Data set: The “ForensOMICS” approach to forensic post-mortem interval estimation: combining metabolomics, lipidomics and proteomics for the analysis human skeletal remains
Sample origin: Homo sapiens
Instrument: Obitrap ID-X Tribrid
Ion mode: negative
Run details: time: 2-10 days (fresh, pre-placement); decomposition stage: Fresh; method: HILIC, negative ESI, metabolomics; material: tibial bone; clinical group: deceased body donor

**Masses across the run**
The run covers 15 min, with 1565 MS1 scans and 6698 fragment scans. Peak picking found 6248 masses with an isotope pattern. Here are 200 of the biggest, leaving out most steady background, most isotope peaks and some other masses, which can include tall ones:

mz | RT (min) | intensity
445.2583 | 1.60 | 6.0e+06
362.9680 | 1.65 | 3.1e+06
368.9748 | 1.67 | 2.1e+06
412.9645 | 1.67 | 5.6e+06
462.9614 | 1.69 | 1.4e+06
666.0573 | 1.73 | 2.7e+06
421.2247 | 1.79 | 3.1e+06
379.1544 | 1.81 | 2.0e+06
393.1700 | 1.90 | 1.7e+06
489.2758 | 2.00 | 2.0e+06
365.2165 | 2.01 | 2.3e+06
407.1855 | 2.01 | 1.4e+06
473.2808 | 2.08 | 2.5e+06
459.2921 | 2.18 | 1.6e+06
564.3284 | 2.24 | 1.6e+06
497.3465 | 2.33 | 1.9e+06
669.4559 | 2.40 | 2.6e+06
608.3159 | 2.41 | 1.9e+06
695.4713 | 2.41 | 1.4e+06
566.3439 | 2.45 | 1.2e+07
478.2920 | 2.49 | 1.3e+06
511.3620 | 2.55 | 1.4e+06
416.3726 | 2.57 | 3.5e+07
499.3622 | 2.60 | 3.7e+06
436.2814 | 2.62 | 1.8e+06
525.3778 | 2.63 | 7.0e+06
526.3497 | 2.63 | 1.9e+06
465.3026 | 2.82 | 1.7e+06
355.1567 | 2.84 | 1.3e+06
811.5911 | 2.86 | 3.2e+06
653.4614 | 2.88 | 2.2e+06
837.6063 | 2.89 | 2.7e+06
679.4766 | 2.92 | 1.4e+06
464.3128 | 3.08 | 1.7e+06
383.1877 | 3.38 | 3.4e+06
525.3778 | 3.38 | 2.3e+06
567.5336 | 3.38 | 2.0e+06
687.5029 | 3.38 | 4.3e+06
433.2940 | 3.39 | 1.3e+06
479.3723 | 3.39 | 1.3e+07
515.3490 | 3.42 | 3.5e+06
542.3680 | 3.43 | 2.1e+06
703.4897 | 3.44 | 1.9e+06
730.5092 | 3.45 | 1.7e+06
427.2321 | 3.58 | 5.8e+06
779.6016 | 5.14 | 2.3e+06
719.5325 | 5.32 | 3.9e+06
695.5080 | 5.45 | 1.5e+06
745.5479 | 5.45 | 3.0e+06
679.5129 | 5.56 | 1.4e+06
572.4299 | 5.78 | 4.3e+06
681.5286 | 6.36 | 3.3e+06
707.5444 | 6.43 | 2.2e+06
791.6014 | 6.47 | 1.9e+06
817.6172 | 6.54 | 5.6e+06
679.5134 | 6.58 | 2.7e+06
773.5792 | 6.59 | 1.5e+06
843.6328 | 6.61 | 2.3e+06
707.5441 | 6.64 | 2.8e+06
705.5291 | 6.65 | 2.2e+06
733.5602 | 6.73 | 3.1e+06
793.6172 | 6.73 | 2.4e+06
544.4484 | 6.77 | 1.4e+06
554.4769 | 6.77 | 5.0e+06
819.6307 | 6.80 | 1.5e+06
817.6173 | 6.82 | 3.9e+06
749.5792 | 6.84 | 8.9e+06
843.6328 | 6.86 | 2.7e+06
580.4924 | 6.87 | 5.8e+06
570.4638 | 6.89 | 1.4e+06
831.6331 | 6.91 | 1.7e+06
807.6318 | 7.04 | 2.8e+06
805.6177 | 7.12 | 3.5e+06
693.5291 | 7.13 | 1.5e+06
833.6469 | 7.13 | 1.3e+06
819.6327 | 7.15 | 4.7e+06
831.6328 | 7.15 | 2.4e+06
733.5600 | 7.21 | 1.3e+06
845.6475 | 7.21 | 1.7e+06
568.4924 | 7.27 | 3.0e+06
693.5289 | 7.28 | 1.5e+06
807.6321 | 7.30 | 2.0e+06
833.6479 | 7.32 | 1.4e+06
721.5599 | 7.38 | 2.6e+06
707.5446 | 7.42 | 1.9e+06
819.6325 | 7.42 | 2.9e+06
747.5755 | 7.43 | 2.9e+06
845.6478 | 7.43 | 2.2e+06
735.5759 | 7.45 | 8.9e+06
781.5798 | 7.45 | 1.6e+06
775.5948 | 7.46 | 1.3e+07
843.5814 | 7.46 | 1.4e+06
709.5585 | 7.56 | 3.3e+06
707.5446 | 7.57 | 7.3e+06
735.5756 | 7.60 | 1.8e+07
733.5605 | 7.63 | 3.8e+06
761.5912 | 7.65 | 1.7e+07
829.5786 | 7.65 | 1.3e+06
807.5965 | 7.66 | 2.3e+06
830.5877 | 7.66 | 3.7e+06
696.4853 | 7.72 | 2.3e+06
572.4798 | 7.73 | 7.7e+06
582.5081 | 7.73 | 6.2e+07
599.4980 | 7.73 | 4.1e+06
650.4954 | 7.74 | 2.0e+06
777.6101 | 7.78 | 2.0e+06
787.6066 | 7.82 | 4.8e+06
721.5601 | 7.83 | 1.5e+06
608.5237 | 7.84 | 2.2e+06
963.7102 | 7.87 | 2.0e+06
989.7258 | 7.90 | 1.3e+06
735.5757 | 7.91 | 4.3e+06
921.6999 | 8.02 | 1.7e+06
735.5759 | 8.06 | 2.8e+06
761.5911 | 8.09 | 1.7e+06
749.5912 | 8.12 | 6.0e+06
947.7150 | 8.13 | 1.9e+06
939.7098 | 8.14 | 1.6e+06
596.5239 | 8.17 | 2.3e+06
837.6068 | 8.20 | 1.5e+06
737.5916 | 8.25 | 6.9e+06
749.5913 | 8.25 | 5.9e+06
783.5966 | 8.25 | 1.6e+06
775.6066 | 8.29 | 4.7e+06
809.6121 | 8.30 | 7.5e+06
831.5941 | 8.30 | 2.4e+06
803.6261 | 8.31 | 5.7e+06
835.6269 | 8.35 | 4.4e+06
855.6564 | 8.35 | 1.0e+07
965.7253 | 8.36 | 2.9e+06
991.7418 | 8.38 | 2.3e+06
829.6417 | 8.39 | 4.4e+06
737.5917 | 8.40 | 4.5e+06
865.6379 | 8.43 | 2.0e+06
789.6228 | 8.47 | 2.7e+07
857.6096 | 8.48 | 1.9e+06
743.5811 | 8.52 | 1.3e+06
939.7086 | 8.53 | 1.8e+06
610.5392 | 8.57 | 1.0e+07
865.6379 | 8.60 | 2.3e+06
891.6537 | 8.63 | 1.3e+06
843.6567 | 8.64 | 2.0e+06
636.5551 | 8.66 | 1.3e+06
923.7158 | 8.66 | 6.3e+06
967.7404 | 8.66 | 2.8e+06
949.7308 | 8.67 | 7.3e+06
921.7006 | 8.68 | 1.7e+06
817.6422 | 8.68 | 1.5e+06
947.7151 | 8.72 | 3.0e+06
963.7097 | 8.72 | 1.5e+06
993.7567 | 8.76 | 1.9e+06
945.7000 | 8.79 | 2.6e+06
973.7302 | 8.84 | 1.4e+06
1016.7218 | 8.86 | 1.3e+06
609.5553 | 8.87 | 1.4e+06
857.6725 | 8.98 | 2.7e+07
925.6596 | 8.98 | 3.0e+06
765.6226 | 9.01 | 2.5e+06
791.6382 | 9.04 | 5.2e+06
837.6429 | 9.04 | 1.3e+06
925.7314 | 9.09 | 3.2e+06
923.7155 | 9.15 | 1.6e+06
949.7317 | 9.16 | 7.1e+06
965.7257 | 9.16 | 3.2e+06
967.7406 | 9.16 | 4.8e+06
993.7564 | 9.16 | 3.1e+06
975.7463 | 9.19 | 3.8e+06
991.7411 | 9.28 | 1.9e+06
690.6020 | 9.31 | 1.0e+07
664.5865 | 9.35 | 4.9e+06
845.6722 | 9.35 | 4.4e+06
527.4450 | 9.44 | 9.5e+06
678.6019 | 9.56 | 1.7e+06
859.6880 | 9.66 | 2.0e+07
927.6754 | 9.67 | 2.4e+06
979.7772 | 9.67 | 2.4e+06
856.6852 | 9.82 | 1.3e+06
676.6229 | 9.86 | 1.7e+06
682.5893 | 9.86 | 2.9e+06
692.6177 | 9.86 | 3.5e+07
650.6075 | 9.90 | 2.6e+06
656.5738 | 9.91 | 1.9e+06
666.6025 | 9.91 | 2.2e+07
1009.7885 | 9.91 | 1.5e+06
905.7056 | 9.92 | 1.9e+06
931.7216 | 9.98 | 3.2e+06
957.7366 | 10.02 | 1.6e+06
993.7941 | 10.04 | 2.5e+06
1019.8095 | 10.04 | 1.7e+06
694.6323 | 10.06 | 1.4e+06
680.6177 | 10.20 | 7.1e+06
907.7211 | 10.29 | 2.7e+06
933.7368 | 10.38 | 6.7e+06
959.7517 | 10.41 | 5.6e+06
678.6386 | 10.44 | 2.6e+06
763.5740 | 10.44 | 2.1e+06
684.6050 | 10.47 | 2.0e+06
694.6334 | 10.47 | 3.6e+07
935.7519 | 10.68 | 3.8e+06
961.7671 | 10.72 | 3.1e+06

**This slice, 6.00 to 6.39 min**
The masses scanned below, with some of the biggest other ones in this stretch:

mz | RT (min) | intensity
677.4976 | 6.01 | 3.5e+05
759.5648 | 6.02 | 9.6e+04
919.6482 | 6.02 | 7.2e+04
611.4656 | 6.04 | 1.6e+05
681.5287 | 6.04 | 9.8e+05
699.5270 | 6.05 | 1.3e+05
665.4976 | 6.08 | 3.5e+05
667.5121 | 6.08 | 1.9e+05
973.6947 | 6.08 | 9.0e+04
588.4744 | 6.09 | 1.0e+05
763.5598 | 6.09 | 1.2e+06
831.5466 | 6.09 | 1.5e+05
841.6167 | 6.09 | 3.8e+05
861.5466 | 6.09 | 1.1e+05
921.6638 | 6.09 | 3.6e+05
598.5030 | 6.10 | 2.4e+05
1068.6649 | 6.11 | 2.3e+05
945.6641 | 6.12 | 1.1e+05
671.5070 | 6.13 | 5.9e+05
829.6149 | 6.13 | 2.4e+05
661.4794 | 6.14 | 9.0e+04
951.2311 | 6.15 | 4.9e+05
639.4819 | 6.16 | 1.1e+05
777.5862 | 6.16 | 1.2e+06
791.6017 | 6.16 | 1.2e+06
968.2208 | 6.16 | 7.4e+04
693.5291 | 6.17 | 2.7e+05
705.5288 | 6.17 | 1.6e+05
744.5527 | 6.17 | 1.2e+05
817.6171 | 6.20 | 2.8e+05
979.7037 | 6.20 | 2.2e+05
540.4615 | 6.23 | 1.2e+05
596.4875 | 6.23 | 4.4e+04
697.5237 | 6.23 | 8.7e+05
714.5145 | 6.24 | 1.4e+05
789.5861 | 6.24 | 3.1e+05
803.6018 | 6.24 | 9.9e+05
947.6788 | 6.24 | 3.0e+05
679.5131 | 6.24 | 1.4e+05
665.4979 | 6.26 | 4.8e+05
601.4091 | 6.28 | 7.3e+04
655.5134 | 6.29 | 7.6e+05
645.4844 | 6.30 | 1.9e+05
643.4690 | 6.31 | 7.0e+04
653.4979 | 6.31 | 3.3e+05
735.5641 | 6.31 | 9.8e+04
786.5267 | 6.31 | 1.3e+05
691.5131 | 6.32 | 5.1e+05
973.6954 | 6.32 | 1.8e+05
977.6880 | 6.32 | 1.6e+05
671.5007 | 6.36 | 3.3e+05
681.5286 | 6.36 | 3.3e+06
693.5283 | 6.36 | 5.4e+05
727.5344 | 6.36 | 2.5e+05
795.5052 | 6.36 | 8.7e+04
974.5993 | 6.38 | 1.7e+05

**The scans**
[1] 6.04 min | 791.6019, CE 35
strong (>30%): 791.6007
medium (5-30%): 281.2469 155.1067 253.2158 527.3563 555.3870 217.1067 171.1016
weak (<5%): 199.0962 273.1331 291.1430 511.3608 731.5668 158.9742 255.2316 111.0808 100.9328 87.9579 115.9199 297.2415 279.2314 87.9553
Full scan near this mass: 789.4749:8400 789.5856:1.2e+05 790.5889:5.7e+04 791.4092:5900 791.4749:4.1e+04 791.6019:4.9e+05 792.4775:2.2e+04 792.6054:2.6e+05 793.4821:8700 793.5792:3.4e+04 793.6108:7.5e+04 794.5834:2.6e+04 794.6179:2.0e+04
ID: Ion formula probably C47H83O9-.
Annotated peaks: m/z 111.0808 C7H11O- | m/z 155.1067 C9H15O2- | m/z 171.1016 C9H15O3- | m/z 199.0962 C10H15O4- | m/z 217.1067 C10H17O5- | m/z 253.2158 C16H29O2- | m/z 255.2316 C16H31O2- | m/z 273.1331 C13H21O6- | m/z 279.2314 C18H31O2- | m/z 281.2469 C18H33O2- | m/z 291.1430 C13H23O7- | m/z 297.2415 C18H33O3- | m/z 511.3608 C29H51O7- | m/z 527.3563 C29H51O8- | m/z 555.3870 C31H55O8- | m/z 791.6007 C47H83O9- (precursor)

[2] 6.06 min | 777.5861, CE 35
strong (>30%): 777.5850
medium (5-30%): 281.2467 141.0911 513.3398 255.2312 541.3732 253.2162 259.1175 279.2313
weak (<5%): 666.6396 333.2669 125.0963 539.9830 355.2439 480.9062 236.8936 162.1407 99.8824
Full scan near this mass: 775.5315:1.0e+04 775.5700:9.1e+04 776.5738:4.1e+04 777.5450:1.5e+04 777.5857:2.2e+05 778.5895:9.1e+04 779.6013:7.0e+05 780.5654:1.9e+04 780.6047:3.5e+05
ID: Ion formula probably C46H81O9-.
Annotated peaks: m/z 125.0963 C8H13O- | m/z 141.0911 C8H13O2- | m/z 162.1407 C12H18-• | m/z 253.2162 C16H29O2- | m/z 255.2312 C16H31O2- | m/z 259.1175 C12H19O6- | m/z 279.2313 C18H31O2- | m/z 281.2467 C18H33O2- | m/z 513.3398 C28H49O8- | m/z 541.3732 C30H53O8- | m/z 777.5850 C46H81O9- (precursor)

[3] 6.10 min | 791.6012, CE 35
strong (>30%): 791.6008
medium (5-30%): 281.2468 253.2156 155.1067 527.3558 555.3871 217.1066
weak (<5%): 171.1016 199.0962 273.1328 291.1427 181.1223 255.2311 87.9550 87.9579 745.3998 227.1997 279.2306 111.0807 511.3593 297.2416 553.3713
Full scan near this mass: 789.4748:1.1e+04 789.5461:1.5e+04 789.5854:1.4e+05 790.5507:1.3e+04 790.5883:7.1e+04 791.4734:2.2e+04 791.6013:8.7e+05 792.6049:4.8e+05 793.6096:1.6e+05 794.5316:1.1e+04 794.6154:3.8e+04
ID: Ion formula probably C47H83O9-.
Annotated peaks: m/z 111.0807 C7H11O- | m/z 155.1067 C9H15O2- | m/z 171.1016 C9H15O3- | m/z 181.1223 C11H17O2- | m/z 199.0962 C10H15O4- | m/z 217.1066 C10H17O5- | m/z 227.1997 C14H27O2- | m/z 253.2156 C16H29O2- | m/z 255.2311 C16H31O2- | m/z 273.1328 C13H21O6- | m/z 279.2306 C18H31O2- | m/z 281.2468 C18H33O2- | m/z 291.1427 C13H23O7- | m/z 297.2416 C18H33O3- | m/z 527.3558 C29H51O8- | m/z 553.3713 C31H53O8- | m/z 555.3871 C31H55O8- | m/z 791.6008 C47H83O9- (precursor)

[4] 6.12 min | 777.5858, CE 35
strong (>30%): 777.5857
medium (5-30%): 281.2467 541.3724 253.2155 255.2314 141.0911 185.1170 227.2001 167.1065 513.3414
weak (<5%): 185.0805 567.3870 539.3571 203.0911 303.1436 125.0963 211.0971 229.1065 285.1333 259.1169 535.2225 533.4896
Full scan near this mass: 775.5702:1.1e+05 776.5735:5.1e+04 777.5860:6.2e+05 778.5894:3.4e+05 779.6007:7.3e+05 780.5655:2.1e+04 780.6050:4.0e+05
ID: Ion formula probably C46H81O9-.
Annotated peaks: m/z 125.0963 C8H13O- | m/z 141.0911 C8H13O2- | m/z 167.1065 C10H15O2- | m/z 185.0805 C9H13O4- | m/z 185.1170 C10H17O3- | m/z 203.0911 C9H15O5- | m/z 211.0971 C11H15O4- | m/z 227.2001 C14H27O2- | m/z 229.1065 C11H17O5- | m/z 253.2155 C16H29O2- | m/z 255.2314 C16H31O2- | m/z 259.1169 C12H19O6- | m/z 281.2467 C18H33O2- | m/z 285.1333 C14H21O6- | m/z 303.1436 C14H23O7- | m/z 513.3414 C28H49O8- | m/z 533.4896 C35H65O3- | m/z 539.3571 C30H51O8- | m/z 541.3724 C30H53O8- | m/z 567.3870 C32H55O8- | m/z 777.5857 C46H81O9- (precursor)

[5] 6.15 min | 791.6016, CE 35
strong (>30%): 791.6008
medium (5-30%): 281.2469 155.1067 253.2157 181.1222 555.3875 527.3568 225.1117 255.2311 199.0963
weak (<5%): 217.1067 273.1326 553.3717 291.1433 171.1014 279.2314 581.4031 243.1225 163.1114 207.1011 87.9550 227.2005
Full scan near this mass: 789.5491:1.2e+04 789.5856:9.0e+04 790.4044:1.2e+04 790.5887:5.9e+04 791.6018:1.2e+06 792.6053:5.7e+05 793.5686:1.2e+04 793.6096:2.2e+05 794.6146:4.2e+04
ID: Ion formula probably C47H83O9-.
Annotated peaks: m/z 155.1067 C9H15O2- | m/z 163.1114 C11H15O- | m/z 171.1014 C9H15O3- | m/z 181.1222 C11H17O2- | m/z 199.0963 C10H15O4- | m/z 207.1011 C12H15O3- | m/z 217.1067 C10H17O5- | m/z 225.1117 C12H17O4- | m/z 227.2005 C14H27O2- | m/z 243.1225 C12H19O5- | m/z 253.2157 C16H29O2- | m/z 255.2311 C16H31O2- | m/z 273.1326 C13H21O6- | m/z 279.2314 C18H31O2- | m/z 281.2469 C18H33O2- | m/z 291.1433 C13H23O7- | m/z 527.3568 C29H51O8- | m/z 553.3717 C31H53O8- | m/z 555.3875 C31H55O8- | m/z 581.4031 C33H57O8- | m/z 791.6008 C47H83O9- (precursor)

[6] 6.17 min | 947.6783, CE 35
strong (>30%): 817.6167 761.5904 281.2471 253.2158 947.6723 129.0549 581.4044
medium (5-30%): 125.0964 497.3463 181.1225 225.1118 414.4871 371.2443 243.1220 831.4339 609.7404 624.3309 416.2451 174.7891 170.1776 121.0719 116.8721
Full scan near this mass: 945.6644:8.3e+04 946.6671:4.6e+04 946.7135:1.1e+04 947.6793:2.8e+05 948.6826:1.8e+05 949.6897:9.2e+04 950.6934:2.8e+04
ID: Unassigned.

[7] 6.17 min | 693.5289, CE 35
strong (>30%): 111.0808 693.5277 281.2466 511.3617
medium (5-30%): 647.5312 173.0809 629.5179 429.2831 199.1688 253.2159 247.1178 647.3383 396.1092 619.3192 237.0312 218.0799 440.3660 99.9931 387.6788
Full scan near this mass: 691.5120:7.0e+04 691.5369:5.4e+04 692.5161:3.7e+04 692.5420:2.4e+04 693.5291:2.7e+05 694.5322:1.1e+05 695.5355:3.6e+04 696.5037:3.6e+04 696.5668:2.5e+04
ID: Ion formula probably C41H73O8-.
Annotated peaks: m/z 111.0808 C7H11O- | m/z 173.0809 C8H13O4- | m/z 199.1688 C12H23O2- | m/z 247.1178 C11H19O6- | m/z 253.2159 C16H29O2- | m/z 281.2466 C18H33O2- | m/z 429.2831 C23H41O7- | m/z 511.3617 C29H51O7- | m/z 693.5277 C41H73O8- (precursor)

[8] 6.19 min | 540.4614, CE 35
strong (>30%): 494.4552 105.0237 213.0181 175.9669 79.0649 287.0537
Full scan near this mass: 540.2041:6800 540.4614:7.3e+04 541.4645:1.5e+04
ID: Ion formula probably C32H62NO5-.

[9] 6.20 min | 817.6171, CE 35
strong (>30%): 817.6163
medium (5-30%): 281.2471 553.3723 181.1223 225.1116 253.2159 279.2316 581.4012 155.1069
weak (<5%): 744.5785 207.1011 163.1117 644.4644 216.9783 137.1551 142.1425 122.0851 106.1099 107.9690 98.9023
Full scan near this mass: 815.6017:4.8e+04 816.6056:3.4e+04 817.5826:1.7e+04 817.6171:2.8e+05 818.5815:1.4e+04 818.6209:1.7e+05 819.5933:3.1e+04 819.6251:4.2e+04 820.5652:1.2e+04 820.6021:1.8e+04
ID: Ion formula probably C49H85O9-.
Annotated peaks: m/z 155.1069 C9H15O2- | m/z 163.1117 C11H15O- | m/z 181.1223 C11H17O2- | m/z 207.1011 C12H15O3- | m/z 225.1116 C12H17O4- | m/z 253.2159 C16H29O2- | m/z 279.2316 C18H31O2- | m/z 281.2471 C18H33O2- | m/z 553.3723 C31H53O8- | m/z 581.4012 C33H57O8- | m/z 817.6163 C49H85O9- (precursor)

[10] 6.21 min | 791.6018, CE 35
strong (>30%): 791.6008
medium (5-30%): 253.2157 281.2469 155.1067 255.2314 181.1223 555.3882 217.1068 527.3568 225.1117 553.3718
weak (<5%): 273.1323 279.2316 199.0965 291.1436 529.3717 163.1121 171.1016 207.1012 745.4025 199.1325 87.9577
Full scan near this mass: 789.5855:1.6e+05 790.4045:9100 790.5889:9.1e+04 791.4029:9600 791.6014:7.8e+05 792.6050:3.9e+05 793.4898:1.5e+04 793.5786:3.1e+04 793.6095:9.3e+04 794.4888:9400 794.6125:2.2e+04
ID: Ion formula probably C47H83O9-.
Annotated peaks: m/z 155.1067 C9H15O2- | m/z 163.1121 C11H15O- | m/z 171.1016 C9H15O3- | m/z 181.1223 C11H17O2- | m/z 199.0965 C10H15O4- | m/z 199.1325 C11H19O3- | m/z 207.1012 C12H15O3- | m/z 217.1068 C10H17O5- | m/z 225.1117 C12H17O4- | m/z 253.2157 C16H29O2- | m/z 255.2314 C16H31O2- | m/z 273.1323 C13H21O6- | m/z 279.2316 C18H31O2- | m/z 281.2469 C18H33O2- | m/z 291.1436 C13H23O7- | m/z 527.3568 C29H51O8- | m/z 529.3717 C29H53O8- | m/z 553.3718 C31H53O8- | m/z 555.3882 C31H55O8- | m/z 791.6008 C47H83O9- (precursor)

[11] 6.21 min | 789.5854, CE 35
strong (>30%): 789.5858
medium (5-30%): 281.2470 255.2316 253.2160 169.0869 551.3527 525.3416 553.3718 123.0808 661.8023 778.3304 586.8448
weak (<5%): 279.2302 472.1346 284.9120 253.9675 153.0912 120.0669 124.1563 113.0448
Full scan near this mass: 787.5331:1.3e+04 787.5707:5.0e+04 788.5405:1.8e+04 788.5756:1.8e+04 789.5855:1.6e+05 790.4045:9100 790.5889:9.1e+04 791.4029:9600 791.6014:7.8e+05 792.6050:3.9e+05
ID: No annotation.

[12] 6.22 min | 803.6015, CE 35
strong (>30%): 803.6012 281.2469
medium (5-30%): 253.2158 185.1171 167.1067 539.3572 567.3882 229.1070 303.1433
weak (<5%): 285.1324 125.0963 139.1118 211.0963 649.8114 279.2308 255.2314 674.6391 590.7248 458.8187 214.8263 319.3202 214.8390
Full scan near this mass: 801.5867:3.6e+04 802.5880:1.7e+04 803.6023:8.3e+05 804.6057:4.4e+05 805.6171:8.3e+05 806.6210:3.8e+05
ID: Ion formula probably C48H83O9-.
Annotated peaks: m/z 125.0963 C8H13O- | m/z 139.1118 C9H15O- | m/z 167.1067 C10H15O2- | m/z 185.1171 C10H17O3- | m/z 211.0963 C11H15O4- | m/z 229.1070 C11H17O5- | m/z 253.2158 C16H29O2- | m/z 255.2314 C16H31O2- | m/z 279.2308 C18H31O2- | m/z 281.2469 C18H33O2- | m/z 285.1324 C14H21O6- | m/z 303.1433 C14H23O7- | m/z 539.3572 C30H51O8- | m/z 567.3882 C32H55O8- | m/z 803.6012 C48H83O9- (precursor)

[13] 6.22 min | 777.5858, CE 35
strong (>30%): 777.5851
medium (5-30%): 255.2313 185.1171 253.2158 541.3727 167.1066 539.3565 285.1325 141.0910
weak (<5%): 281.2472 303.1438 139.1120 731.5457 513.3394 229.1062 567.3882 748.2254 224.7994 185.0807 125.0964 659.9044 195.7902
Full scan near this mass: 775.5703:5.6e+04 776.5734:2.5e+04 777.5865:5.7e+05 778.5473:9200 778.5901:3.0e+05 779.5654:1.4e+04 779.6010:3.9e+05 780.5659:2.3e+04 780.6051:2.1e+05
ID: Ion formula probably C46H81O9-.
Annotated peaks: m/z 125.0964 C8H13O- | m/z 139.1120 C9H15O- | m/z 141.0910 C8H13O2- | m/z 167.1066 C10H15O2- | m/z 185.0807 C9H13O4- | m/z 185.1171 C10H17O3- | m/z 229.1062 C11H17O5- | m/z 253.2158 C16H29O2- | m/z 255.2313 C16H31O2- | m/z 281.2472 C18H33O2- | m/z 285.1325 C14H21O6- | m/z 303.1438 C14H23O7- | m/z 513.3394 C28H49O8- | m/z 539.3565 C30H51O8- | m/z 541.3727 C30H53O8- | m/z 567.3882 C32H55O8- | m/z 777.5851 C46H81O9- (precursor)

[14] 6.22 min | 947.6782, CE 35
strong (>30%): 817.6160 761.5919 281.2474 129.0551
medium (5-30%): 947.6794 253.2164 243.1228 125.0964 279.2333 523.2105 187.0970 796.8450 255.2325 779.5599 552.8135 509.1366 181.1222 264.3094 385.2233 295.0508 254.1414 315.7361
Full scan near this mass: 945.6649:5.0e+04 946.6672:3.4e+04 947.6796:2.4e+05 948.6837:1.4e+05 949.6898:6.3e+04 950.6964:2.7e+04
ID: No annotation.

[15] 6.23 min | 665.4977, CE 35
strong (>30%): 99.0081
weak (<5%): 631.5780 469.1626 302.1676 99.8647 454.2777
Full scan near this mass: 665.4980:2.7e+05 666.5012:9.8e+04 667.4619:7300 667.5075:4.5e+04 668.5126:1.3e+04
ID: Ion formula probably C39H69O8-.
Annotated peaks: m/z 99.0081 C4H3O3-

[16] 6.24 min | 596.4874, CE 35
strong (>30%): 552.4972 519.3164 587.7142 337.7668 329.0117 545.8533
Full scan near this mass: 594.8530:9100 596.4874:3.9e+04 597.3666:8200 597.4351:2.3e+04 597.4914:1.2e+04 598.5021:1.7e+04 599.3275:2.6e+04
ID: Ion formula probably C35H66NO6-. Some main peaks are unassigned, so the spectrum may be mixed.

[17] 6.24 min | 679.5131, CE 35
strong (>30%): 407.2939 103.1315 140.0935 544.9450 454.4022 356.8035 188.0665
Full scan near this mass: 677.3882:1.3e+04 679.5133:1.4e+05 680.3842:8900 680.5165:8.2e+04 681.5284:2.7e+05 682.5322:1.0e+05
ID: Ion formula C40H71O8-; adduct and structure open. A better scan would help confirm this. Some main peaks are unassigned, so the spectrum may be mixed.

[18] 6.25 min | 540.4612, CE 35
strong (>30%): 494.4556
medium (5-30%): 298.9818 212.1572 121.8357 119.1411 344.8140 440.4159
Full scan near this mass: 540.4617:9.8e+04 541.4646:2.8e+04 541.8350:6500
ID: Ion formula C32H62NO5-; adduct and structure open.

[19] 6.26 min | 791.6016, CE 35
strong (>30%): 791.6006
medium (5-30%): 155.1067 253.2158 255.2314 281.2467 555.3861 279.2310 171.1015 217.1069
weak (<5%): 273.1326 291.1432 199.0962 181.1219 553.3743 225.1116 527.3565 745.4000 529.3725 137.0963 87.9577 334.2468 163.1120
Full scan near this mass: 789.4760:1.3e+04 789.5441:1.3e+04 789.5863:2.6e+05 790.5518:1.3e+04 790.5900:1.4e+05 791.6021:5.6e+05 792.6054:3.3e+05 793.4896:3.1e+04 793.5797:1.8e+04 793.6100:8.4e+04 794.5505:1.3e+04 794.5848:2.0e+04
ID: Ion formula probably C47H83O9-.
Annotated peaks: m/z 137.0963 C9H13O- | m/z 155.1067 C9H15O2- | m/z 163.1120 C11H15O- | m/z 171.1015 C9H15O3- | m/z 181.1219 C11H17O2- | m/z 199.0962 C10H15O4- | m/z 217.1069 C10H17O5- | m/z 225.1116 C12H17O4- | m/z 253.2158 C16H29O2- | m/z 255.2314 C16H31O2- | m/z 273.1326 C13H21O6- | m/z 279.2310 C18H31O2- | m/z 281.2467 C18H33O2- | m/z 291.1432 C13H23O7- | m/z 527.3565 C29H51O8- | m/z 529.3725 C29H53O8- | m/z 555.3861 C31H55O8- | m/z 791.6006 C47H83O9- (precursor)

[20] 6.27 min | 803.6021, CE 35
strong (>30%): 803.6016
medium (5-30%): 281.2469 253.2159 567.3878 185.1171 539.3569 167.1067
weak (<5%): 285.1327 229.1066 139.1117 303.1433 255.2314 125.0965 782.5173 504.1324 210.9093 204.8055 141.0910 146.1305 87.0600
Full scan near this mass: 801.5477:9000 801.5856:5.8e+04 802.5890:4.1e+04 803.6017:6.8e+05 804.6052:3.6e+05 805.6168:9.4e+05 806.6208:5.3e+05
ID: Ion formula probably C48H83O9-.
Annotated peaks: m/z 125.0965 C8H13O- | m/z 139.1117 C9H15O- | m/z 141.0910 C8H13O2- | m/z 167.1067 C10H15O2- | m/z 185.1171 C10H17O3- | m/z 229.1066 C11H17O5- | m/z 253.2159 C16H29O2- | m/z 255.2314 C16H31O2- | m/z 281.2469 C18H33O2- | m/z 285.1327 C14H21O6- | m/z 303.1433 C14H23O7- | m/z 539.3569 C30H51O8- | m/z 567.3878 C32H55O8- | m/z 803.6016 C48H83O9- (precursor)

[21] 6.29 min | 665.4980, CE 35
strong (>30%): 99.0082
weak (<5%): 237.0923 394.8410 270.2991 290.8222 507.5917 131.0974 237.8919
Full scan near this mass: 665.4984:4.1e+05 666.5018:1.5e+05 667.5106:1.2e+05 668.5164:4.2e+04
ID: Ranked ion formulas (unconfirmed): C39H69O8- 0.70. If right, neutral C39H70O8, [M-H]-.

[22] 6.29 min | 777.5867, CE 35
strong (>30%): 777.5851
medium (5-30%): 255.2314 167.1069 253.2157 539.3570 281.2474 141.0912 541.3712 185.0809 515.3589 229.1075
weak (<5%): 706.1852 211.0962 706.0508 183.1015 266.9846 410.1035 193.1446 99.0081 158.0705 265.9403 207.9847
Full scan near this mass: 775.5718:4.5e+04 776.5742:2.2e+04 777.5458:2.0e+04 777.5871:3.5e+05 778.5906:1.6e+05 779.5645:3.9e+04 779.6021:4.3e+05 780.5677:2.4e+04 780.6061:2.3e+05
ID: Ion formula probably C46H81O9-.
Annotated peaks: m/z 99.0081 C4H3O3- | m/z 141.0912 C8H13O2- | m/z 167.1069 C10H15O2- | m/z 183.1015 C10H15O3- | m/z 185.0809 C9H13O4- | m/z 207.9847 C5H4O9-• | m/z 211.0962 C11H15O4- | m/z 229.1075 C11H17O5- | m/z 253.2157 C16H29O2- | m/z 255.2314 C16H31O2- | m/z 281.2474 C18H33O2- | m/z 539.3570 C30H51O8- | m/z 541.3712 C30H53O8- | m/z 777.5851 C46H81O9- (precursor)

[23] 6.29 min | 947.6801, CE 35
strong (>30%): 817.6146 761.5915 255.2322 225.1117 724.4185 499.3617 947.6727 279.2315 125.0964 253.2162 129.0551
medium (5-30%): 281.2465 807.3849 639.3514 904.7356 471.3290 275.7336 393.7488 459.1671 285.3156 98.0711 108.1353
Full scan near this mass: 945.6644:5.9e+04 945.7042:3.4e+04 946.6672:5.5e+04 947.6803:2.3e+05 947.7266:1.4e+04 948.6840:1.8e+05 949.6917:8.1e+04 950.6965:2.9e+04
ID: Not annotated.

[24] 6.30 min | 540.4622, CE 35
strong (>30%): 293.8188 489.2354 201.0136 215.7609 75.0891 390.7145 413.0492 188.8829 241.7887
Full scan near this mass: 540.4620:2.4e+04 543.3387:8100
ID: Ion formula probably C32H62NO5-. A better scan would help confirm this. Some main peaks are unassigned, so the spectrum may be mixed.

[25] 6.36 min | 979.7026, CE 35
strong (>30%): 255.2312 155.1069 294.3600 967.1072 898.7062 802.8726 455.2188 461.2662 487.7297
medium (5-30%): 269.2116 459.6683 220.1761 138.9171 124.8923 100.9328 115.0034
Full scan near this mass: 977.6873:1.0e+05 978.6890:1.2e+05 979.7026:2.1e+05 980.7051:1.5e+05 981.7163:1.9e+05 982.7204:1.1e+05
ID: Unassigned.

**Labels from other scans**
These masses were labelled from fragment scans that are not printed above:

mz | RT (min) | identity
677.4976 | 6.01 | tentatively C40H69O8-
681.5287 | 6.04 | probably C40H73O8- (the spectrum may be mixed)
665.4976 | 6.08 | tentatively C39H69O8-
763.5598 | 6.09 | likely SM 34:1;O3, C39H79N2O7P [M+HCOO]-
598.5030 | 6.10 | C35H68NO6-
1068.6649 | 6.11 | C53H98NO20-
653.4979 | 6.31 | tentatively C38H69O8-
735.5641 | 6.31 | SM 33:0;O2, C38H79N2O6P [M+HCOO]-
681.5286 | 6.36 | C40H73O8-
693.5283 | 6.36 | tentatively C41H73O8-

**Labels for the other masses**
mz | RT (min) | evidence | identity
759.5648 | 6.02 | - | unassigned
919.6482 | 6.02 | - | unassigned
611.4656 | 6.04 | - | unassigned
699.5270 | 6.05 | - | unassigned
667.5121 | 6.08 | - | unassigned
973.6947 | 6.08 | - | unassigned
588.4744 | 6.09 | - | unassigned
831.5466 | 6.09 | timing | probably [M+HCOO+HCOONa]- of the molecule that gives 763.5598 (likely SM 34:1;O3)
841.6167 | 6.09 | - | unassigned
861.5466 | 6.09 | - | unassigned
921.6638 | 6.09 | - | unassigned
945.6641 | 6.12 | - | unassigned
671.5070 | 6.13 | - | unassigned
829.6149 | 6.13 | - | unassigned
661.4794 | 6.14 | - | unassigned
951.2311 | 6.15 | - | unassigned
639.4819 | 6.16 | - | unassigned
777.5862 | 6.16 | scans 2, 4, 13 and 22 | tentatively C46H81O9-
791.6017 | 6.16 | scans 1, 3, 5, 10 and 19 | tentatively C47H83O9-
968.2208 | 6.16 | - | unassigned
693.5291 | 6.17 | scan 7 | tentatively C41H73O8-
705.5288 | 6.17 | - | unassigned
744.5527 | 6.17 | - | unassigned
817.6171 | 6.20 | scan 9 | tentatively C49H85O9-
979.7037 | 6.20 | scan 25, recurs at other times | unassigned (perhaps background, or a peak's tail)
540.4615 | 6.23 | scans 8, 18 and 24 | tentatively C32H62NO5-
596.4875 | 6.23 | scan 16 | tentatively C35H66NO6- (the spectrum may be mixed)
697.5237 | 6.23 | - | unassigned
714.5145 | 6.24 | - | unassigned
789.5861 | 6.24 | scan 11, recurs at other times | unassigned (perhaps background, or a peak's tail)
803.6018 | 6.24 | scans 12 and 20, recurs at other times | tentatively C48H83O9- (perhaps background, or a peak's tail)
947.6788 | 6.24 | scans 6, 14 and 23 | unassigned
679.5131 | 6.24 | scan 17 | probably C40H71O8- (the spectrum may be mixed)
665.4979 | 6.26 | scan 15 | tentatively C39H69O8-
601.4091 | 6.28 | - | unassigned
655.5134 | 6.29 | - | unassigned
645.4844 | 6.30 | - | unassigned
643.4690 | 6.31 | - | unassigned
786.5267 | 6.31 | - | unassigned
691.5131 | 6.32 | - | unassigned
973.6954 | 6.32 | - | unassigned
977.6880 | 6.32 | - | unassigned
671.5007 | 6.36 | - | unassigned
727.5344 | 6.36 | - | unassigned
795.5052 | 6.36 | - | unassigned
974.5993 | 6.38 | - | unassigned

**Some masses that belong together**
- At 6.09 min, 2 masses probably come from one molecule, likely SM 34:1;O3 (C39H79N2O7P): 763.5598 [M+HCOO]- and 831.5466 [M+HCOO+HCOONa]-.